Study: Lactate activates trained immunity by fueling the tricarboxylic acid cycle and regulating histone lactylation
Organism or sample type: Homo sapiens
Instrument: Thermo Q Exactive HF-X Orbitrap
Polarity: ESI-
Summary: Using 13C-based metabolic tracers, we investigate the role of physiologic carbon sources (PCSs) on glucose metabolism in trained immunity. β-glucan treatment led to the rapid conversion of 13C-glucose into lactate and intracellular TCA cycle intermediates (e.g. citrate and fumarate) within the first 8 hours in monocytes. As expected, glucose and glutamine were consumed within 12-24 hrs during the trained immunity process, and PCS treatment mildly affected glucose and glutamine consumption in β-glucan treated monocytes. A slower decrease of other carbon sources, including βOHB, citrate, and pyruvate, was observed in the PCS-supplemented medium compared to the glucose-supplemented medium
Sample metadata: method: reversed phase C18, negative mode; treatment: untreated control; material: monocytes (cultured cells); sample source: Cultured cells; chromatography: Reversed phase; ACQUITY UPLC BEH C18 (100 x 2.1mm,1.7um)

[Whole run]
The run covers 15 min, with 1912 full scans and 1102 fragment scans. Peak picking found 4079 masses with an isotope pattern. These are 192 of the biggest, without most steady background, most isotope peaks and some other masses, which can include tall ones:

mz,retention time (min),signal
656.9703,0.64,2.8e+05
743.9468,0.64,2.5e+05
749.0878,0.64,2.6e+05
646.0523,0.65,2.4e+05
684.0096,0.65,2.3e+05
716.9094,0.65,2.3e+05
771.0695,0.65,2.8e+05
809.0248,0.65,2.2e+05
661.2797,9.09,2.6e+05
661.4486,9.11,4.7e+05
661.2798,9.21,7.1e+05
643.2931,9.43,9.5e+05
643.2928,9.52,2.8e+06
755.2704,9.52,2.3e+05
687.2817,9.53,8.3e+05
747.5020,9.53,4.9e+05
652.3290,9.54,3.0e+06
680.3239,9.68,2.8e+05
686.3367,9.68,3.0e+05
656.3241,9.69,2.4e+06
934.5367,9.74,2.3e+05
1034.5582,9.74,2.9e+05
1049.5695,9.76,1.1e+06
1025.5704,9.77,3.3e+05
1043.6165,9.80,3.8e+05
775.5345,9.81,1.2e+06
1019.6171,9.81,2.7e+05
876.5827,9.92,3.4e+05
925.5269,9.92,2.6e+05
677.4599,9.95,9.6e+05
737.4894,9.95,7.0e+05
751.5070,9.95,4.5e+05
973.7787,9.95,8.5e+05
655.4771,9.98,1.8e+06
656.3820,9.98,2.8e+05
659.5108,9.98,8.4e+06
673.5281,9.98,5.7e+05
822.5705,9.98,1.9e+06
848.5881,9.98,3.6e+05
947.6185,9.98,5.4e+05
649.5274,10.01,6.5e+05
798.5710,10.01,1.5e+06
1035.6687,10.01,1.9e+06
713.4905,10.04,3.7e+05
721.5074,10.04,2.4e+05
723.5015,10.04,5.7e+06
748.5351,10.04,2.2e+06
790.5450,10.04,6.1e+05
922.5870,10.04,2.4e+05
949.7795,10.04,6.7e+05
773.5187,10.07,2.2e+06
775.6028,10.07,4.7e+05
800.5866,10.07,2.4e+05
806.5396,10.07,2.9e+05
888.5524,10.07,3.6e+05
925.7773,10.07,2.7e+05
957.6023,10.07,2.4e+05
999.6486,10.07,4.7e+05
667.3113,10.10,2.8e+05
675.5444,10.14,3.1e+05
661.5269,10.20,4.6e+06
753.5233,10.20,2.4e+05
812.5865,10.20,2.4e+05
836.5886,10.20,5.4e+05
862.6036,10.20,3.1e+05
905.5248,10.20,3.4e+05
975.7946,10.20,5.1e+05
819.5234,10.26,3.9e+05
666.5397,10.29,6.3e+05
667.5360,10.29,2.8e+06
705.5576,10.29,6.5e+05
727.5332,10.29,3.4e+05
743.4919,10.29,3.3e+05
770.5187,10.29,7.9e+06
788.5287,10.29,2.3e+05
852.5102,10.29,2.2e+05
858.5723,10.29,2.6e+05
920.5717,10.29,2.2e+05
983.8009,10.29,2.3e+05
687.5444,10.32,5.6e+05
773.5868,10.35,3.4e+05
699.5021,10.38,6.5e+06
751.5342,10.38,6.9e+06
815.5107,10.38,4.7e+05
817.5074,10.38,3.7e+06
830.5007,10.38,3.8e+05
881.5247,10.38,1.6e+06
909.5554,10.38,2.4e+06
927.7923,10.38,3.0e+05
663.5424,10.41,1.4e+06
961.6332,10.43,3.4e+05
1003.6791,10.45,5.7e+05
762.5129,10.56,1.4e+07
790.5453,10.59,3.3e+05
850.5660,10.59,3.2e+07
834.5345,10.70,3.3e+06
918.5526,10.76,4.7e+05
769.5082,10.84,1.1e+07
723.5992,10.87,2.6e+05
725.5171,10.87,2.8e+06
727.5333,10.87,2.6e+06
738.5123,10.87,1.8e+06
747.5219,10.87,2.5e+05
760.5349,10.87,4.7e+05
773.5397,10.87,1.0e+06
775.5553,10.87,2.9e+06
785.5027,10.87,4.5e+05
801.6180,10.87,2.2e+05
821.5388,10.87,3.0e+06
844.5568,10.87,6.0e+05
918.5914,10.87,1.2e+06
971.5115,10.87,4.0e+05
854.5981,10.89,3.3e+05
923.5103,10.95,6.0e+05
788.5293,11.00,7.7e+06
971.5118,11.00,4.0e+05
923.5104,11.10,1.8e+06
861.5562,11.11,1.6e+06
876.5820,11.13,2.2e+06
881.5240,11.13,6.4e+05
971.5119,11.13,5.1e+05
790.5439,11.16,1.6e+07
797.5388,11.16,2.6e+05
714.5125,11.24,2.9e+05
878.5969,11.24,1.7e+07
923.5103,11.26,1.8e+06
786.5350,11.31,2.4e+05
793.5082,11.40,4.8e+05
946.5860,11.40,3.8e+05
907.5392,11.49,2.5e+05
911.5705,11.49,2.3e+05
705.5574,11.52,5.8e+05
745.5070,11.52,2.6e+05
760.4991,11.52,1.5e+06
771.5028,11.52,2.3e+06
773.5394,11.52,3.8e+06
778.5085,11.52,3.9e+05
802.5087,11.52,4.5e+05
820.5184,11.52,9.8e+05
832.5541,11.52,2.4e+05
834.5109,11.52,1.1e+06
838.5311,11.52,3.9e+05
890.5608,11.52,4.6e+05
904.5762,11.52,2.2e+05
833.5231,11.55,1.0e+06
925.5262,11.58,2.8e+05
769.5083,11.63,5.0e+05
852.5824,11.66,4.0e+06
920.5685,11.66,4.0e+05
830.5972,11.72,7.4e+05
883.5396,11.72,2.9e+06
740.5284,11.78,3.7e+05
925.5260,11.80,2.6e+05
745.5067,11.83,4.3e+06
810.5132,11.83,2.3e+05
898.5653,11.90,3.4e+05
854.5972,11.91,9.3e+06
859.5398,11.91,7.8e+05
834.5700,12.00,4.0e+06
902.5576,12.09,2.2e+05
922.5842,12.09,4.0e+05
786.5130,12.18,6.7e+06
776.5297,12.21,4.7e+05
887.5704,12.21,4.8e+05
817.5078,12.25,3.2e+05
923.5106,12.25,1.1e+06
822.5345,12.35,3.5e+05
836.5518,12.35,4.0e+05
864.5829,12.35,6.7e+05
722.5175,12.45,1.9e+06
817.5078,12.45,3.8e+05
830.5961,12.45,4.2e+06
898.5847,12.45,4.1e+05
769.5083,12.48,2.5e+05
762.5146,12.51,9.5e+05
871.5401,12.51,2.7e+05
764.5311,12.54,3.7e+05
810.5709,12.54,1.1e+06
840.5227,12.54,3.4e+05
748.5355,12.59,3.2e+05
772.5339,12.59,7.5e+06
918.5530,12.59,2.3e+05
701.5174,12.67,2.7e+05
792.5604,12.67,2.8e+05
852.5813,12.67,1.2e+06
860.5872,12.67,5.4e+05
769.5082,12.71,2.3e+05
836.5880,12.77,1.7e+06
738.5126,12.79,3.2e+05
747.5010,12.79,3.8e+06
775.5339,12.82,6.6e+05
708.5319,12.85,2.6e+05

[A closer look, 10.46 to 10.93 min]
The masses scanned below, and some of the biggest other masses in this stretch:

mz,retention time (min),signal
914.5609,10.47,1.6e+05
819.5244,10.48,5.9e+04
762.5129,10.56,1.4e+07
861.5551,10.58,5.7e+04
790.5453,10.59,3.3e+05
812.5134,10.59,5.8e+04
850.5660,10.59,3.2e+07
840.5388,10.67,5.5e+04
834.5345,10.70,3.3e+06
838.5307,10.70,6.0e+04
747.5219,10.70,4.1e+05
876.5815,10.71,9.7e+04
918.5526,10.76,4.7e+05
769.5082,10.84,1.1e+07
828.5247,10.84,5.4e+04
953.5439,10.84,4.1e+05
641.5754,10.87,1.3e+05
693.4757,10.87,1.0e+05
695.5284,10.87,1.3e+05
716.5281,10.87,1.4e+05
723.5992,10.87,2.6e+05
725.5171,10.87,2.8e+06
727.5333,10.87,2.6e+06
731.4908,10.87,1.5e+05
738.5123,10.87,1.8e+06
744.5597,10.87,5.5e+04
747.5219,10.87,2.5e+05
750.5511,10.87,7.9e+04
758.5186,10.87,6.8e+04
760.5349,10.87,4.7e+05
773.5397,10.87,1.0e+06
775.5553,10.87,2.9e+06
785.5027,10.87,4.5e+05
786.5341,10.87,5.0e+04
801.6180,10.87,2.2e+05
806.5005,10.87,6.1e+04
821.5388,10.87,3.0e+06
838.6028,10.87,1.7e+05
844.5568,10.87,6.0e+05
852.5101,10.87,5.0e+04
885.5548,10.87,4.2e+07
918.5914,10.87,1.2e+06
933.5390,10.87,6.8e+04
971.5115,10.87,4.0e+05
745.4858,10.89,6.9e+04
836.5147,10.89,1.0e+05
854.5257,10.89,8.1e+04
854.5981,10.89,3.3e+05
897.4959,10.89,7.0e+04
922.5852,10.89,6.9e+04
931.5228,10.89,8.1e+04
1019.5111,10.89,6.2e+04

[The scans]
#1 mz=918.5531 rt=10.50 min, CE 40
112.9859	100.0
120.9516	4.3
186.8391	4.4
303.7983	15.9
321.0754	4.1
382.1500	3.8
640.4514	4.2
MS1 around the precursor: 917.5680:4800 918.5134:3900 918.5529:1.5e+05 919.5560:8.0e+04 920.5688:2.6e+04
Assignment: The ion is C48H82NNaO12P-. This ion alone may not settle the call. Confidence 0.91.
Fragment ions: 112.9859 C2H2NaO4-

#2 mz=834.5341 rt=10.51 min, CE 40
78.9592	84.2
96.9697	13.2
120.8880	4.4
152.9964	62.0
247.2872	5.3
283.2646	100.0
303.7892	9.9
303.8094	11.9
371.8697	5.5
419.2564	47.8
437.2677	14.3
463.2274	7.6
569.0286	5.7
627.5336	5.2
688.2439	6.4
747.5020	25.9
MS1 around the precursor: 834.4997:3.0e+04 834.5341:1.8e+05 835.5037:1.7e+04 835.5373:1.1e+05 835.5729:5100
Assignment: The ion is C46H77NO10P-. Confidence 1.00. Class: Glycerophospholipids.
Fragment ions: 463.2274 C25H36O6P-; 437.2677 C21H42O7P-; 419.2564 C21H40O6P-; 283.2646 C18H35O2-; 152.9964 C3H6O5P-; 96.9697 H2O4P-; 78.9592 O3P-

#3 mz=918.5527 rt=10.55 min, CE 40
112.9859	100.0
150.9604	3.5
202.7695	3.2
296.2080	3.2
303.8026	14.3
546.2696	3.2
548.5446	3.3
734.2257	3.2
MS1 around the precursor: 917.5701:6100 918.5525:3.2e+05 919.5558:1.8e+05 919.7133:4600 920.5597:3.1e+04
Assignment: The ion is C48H82NNaO12P-. This ion alone may not settle the call. Confidence 0.91.
Fragment ions: 112.9859 C2H2NaO4-

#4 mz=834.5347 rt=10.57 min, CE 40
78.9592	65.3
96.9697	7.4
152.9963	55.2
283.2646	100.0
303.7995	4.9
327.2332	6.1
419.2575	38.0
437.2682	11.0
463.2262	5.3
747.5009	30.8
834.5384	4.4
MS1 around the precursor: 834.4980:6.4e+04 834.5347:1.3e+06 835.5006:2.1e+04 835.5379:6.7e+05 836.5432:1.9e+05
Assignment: phosphatidylserine; PS 18:0_22:6; C46H78NO10P; [M-H]-.
Fragment ions: 834.5384 C46H77NO10P- (precursor); 463.2262 C25H36O6P-; 437.2682 C21H42O7P-; 419.2575 C21H40O6P-; 327.2332 C22H31O2-; 283.2646 C18H35O2-; 152.9963 C3H6O5P-; 96.9697 H2O4P-; 78.9592 O3P-

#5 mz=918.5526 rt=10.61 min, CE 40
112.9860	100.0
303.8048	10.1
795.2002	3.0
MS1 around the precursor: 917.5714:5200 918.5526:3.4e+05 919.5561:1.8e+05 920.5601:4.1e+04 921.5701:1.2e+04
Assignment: The ion is C48H82NNaO12P-. This ion alone may not settle the call. Confidence 0.97.
Fragment ions: 112.9860 C2H2NaO4-

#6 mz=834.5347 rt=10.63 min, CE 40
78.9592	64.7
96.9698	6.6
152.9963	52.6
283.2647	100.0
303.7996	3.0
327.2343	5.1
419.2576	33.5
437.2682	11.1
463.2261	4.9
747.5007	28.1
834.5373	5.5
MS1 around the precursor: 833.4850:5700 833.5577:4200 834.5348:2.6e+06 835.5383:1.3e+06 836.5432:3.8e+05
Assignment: Fragments are those of a phosphatidylserine. Mass fits PS 18:0_22:6, C46H78NO10P, as [M-H]-. Chain lengths come from the fragments; sn-positions and double-bond positions are open.
Fragment ions: 834.5373 C46H77NO10P- (precursor); 463.2261 C25H36O6P-; 437.2682 C21H42O7P-; 419.2576 C21H40O6P-; 327.2343 C22H31O2-; 283.2647 C18H35O2-; 152.9963 C3H6O5P-; 96.9698 H2O4P-; 78.9592 O3P-

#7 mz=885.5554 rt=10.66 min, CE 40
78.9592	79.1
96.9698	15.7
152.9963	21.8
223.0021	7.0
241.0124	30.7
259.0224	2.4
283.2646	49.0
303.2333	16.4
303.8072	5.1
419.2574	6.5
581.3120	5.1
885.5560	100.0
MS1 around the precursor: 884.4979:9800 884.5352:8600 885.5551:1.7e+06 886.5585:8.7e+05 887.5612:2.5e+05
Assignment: PI 18:0_20:4, C47H83O13P, [M-H]-; phosphatidylinositol by its class-specific fragments.
Fragment ions: 885.5560 C47H82O13P- (precursor); 581.3120 C27H50O11P-; 419.2574 C21H40O6P-; 303.2333 C20H31O2-; 283.2646 C18H35O2-; 241.0124 C6H10O8P-; 223.0021 C6H8O7P-; 152.9963 C3H6O5P-; 96.9698 H2O4P-; 78.9592 O3P-

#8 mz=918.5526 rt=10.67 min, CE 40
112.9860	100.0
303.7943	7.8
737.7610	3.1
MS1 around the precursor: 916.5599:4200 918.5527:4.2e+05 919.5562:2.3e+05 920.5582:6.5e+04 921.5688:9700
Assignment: The ion is C48H82NNaO12P-. This ion alone may not settle the call. Confidence 0.97.
Fragment ions: 112.9860 C2H2NaO4-

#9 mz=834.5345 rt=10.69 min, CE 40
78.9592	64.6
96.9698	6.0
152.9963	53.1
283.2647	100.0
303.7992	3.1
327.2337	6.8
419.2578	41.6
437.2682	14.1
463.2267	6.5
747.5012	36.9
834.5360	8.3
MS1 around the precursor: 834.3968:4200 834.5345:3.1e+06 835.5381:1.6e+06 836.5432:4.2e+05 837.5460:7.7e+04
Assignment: Lipid: PS 18:0_22:6 (C46H78NO10P, [M-H]-). Double-bond positions are not determined.
Fragment ions: 834.5360 C46H77NO10P- (precursor); 463.2267 C25H36O6P-; 437.2682 C21H42O7P-; 419.2578 C21H40O6P-; 327.2337 C22H31O2-; 283.2647 C18H35O2-; 152.9963 C3H6O5P-; 96.9698 H2O4P-; 78.9592 O3P-

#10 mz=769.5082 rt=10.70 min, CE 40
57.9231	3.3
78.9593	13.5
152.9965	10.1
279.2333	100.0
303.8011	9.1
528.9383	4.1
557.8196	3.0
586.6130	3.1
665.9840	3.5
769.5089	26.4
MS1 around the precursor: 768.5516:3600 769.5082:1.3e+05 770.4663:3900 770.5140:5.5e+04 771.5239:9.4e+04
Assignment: Ion formula probably C40H75NaO10P-. Confidence 0.73. Class: Glycerophospholipids. This ion alone may not settle the call.
Fragment ions: 769.5089 C40H75NaO10P- (precursor); 279.2333 C18H31O2-; 78.9593 O3P-

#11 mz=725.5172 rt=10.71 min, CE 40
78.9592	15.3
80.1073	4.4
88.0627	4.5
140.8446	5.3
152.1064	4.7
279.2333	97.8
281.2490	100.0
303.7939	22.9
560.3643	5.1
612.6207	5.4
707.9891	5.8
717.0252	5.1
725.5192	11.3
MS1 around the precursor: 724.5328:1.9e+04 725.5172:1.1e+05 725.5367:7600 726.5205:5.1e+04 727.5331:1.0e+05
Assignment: Ion C41H74O8P-, likely [M-H]- of C41H75O8P; structure open. A better scan would help confirm this. Confidence 0.84.
Structure candidates for C41H75O8P [M-H]-, most likely first: 8% CCCCCC=CCC=CCCCCCCCC(=O)OCC(COP(=O)(O)OCC)OC(=O)CCCCCCCC=CCCCCCCCC (in silico); 92% something else
Fragment ions: 725.5192 C41H74O8P- (precursor); 281.2490 C18H33O2-; 279.2333 C18H31O2-; 78.9592 O3P-

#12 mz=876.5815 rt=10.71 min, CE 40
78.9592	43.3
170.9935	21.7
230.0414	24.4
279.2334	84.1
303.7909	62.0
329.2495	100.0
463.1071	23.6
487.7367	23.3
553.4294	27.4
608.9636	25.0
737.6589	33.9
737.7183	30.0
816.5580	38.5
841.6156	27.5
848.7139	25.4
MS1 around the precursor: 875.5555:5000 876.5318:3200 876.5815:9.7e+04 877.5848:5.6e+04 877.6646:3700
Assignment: Fragments are those of a phosphatidylcholine. Mass fits PC 18:2_22:5, C48H82NO8P, as [M+HCOO]-.
Fragment ions: 816.5580 C47H79NO8P- loss of C2H4O2; 553.4294 C36H57O4-; 329.2495 C22H33O2-; 279.2334 C18H31O2-; 78.9592 O3P-

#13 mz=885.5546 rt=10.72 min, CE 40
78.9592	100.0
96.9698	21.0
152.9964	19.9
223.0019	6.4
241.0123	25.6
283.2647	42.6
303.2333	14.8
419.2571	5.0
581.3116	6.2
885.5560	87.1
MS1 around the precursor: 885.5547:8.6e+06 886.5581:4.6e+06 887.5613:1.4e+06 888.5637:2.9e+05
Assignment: PI 18:0_20:4, C47H83O13P, [M-H]-; phosphatidylinositol by its class-specific fragments.
Fragment ions: 885.5560 C47H82O13P- (precursor); 581.3116 C27H50O11P-; 419.2571 C21H40O6P-; 303.2333 C20H31O2-; 283.2647 C18H35O2-; 241.0123 C6H10O8P-; 223.0019 C6H8O7P-; 152.9964 C3H6O5P-; 96.9698 H2O4P-; 78.9592 O3P-

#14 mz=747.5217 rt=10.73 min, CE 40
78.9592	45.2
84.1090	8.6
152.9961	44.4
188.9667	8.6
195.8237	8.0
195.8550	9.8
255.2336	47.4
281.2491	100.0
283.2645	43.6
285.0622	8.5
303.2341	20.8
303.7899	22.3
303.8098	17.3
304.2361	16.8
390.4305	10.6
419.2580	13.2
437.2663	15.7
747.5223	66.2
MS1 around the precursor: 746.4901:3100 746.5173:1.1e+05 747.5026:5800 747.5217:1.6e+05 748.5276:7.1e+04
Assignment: Lipid: PG 16:0_18:1 (C40H77O10P, [M-H]-). Double-bond positions are not determined.
Fragment ions: 747.5223 C40H76O10P- (precursor); 437.2663 C21H42O7P-; 419.2580 C21H40O6P-; 303.2341 C20H31O2-; 283.2645 C18H35O2-; 281.2491 C18H33O2-; 255.2336 C16H31O2-; 152.9961 C3H6O5P-; 78.9592 O3P-

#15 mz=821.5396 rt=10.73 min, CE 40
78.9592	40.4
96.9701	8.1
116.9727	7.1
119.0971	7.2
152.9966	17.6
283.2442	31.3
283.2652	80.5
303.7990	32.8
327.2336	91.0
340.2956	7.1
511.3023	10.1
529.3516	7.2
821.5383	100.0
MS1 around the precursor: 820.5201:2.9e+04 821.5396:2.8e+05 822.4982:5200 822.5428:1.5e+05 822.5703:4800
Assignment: PG 18:0_22:6, C46H79O10P, [M-H]-; phosphatidylglycerol (or its isomer BMP) by its class-specific fragments.
Fragment ions: 821.5383 C46H78O10P- (precursor); 529.3516 C25H54O9P-; 327.2336 C22H31O2-; 283.2652 C18H35O2-; 283.2442 C21H31-; 152.9966 C3H6O5P-; 96.9701 H2O4P-; 78.9592 O3P-

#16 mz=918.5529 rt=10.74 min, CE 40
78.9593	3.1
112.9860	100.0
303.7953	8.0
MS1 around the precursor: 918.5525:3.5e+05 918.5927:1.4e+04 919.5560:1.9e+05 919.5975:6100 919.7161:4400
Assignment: The ion is C48H82NNaO12P-. This ion alone may not settle the call. Confidence 0.97.
Fragment ions: 112.9860 C2H2NaO4-

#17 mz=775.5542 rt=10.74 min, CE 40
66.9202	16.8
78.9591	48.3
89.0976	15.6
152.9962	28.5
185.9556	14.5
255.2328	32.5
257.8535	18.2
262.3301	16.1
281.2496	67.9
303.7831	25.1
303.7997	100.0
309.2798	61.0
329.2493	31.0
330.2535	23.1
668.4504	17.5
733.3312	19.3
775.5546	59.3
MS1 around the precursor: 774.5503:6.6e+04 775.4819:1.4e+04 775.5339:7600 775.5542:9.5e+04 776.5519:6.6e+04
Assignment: The fragments point to phosphatidylglycerol (or its isomer BMP): PG 16:0_20:1, C42H81O10P, [M-H]-.
Fragment ions: 775.5546 C42H80O10P- (precursor); 329.2493 C22H33O2-; 309.2798 C20H37O2-; 281.2496 C18H33O2-; 255.2328 C16H31O2-; 152.9962 C3H6O5P-; 89.0976 C5H13O-; 78.9591 O3P-

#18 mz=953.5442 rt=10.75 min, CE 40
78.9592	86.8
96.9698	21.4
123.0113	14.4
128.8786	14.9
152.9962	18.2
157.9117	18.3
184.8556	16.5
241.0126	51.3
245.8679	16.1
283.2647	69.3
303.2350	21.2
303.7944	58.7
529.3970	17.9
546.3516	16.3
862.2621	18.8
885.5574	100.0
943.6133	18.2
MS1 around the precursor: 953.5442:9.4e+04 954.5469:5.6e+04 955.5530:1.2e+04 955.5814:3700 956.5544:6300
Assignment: Elutes with scan 7, and the two masses fit one molecule, C47H83O13P, as [M-H]- there and [M-H+HCOONa]- here. So this ion is probably C48H83NaO15P-.
Fragment ions: 546.3516 C32H51O5P-•; 303.2350 C20H31O2-; 283.2647 C18H35O2-; 96.9698 H2O4P-; 78.9592 O3P-

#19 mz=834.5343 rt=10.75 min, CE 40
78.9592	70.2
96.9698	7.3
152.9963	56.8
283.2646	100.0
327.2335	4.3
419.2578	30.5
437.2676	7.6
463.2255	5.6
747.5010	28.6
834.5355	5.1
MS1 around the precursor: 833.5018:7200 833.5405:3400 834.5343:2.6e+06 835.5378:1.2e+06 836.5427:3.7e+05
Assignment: [M-H]- of PS 18:0_22:6, C46H78NO10P (rule-based lipid annotation).
Fragment ions: 834.5355 C46H77NO10P- (precursor); 463.2255 C25H36O6P-; 437.2676 C21H42O7P-; 327.2335 C22H31O2-; 283.2646 C18H35O2-; 152.9963 C3H6O5P-; 96.9698 H2O4P-; 78.9592 O3P-

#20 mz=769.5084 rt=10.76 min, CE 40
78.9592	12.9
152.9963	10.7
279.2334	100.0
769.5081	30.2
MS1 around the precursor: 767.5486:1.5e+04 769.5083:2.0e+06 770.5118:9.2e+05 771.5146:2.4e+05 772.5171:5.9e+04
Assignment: phosphatidylglycerol (or its isomer BMP); PG 18:2_18:2; C42H75O10P; [M-H]-.
Fragment ions: 769.5081 C42H74O10P- (precursor); 279.2334 C18H31O2-; 152.9963 C3H6O5P-; 78.9592 O3P-

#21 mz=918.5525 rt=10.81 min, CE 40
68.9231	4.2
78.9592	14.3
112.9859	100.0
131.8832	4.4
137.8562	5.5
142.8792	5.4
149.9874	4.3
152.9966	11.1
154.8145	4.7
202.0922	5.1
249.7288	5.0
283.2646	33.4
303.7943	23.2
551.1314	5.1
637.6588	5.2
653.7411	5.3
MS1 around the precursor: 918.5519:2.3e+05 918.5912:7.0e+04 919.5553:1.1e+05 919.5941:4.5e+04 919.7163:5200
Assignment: The ion is C48H82NNaO12P-. This ion alone may not settle the call. Confidence 0.97.
Fragment ions: 551.1314 C23H29NaO12P-; 283.2646 C18H35O2-; 112.9859 C2H2NaO4-; 78.9592 O3P-

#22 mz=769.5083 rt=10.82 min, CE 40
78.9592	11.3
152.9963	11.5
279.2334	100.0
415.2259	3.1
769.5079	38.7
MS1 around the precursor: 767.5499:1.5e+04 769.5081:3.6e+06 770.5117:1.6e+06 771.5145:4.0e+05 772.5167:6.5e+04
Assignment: Level 3: PG 18:2_18:2 | C42H75O10P | [M-H]-.
Fragment ions: 769.5079 C42H74O10P- (precursor); 279.2334 C18H31O2-; 152.9963 C3H6O5P-; 78.9592 O3P-

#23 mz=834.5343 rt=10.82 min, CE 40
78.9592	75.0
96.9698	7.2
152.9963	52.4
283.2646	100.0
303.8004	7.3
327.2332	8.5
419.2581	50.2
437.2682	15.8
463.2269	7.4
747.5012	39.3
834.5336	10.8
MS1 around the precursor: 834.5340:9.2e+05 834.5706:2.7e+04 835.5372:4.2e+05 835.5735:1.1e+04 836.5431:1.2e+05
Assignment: phosphatidylserine; PS 18:0_22:6; C46H78NO10P; [M-H]-. Chain lengths come from the fragments; sn-positions and double-bond positions are open.
Fragment ions: 834.5336 C46H77NO10P- (precursor); 463.2269 C25H36O6P-; 437.2682 C21H42O7P-; 327.2332 C22H31O2-; 283.2646 C18H35O2-; 152.9963 C3H6O5P-; 96.9698 H2O4P-; 78.9592 O3P-

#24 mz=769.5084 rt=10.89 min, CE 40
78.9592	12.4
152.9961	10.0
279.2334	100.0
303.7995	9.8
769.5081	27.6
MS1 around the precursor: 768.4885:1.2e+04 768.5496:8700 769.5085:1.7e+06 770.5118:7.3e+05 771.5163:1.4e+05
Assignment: phosphatidylglycerol (or its isomer BMP); PG 18:2_18:2; C42H75O10P; [M-H]-.
Fragment ions: 769.5081 C42H74O10P- (precursor); 279.2334 C18H31O2-; 152.9961 C3H6O5P-; 78.9592 O3P-

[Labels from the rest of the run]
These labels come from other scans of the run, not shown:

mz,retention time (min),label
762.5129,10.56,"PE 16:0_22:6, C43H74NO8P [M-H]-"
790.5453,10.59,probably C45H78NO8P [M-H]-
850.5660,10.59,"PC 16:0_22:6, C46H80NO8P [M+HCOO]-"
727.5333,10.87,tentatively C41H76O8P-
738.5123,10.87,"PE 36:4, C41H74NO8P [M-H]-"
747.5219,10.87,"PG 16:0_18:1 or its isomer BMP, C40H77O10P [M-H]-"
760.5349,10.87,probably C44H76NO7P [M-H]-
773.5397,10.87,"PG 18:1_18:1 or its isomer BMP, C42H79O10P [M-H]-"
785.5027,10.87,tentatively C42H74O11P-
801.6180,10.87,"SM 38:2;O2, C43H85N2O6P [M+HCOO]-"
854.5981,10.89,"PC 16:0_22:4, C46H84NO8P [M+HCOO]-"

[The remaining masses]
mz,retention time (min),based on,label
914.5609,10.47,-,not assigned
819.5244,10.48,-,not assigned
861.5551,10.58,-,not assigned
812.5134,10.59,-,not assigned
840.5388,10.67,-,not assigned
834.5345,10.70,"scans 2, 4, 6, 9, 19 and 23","PS 18:0_22:6, C46H78NO10P [M-H]-"
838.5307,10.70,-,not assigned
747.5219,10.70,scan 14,"PG 16:0_18:1 or its isomer BMP, C40H77O10P [M-H]-"
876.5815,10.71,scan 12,"PC 18:2_22:5, C48H82NO8P [M+HCOO]-"
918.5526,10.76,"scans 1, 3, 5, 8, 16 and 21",probably C48H82NNaO12P-
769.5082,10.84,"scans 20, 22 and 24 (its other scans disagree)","PG 18:2_18:2 or its isomer BMP, C42H75O10P [M-H]-"
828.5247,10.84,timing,probably [M-H+HCOONa]- of the molecule that gives 760.5349 (C44H76NO7P)
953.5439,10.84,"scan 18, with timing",probably [M-H+HCOONa]- of the molecule that gives 885.5548 (PI 18:0_20:4)
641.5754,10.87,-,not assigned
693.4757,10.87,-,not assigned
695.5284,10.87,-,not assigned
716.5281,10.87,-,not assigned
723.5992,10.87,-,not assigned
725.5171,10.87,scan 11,probably C41H75O8P [M-H]-
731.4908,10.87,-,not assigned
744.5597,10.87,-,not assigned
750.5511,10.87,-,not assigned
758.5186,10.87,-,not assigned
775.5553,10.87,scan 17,"PG 16:0_20:1 or its isomer BMP, C42H81O10P [M-H]-"
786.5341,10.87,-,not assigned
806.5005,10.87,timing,probably [M-H+HCOONa]- of the molecule that gives 738.5123 (PE 36:4)
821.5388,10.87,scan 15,"PG 18:0_22:6 or its isomer BMP, C46H79O10P [M-H]-"
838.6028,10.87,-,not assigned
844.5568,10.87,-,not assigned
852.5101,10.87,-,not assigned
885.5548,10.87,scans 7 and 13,"PI 18:0_20:4, C47H83O13P [M-H]-"
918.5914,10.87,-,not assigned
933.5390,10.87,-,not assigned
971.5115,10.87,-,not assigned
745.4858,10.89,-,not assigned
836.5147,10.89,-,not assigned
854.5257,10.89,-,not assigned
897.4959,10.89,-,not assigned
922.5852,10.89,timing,probably [M+HCOO+HCOONa]- of the molecule that gives 854.5981 (PC 16:0_22:4)
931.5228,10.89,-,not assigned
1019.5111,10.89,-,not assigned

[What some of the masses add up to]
- At 10.87 min, 2 masses probably come from one molecule, PI 18:0_20:4 (C47H83O13P): 885.5548 [M-H]- and 953.5439 [M-H+HCOONa]-.
- At 10.87 min, 2 masses probably come from one molecule, PE 36:4 (C41H74NO8P): 738.5123 [M-H]- and 806.5005 [M-H+HCOONa]-.
- At 10.87 min, 2 masses probably come from one molecule, C44H76NO7P: 760.5349 [M-H]- and 828.5247 [M-H+HCOONa]-.
- At 10.89 min, 2 masses probably come from one molecule, PC 16:0_22:4 (C46H84NO8P): 854.5981 [M+HCOO]- and 922.5852 [M+HCOO+HCOONa]-.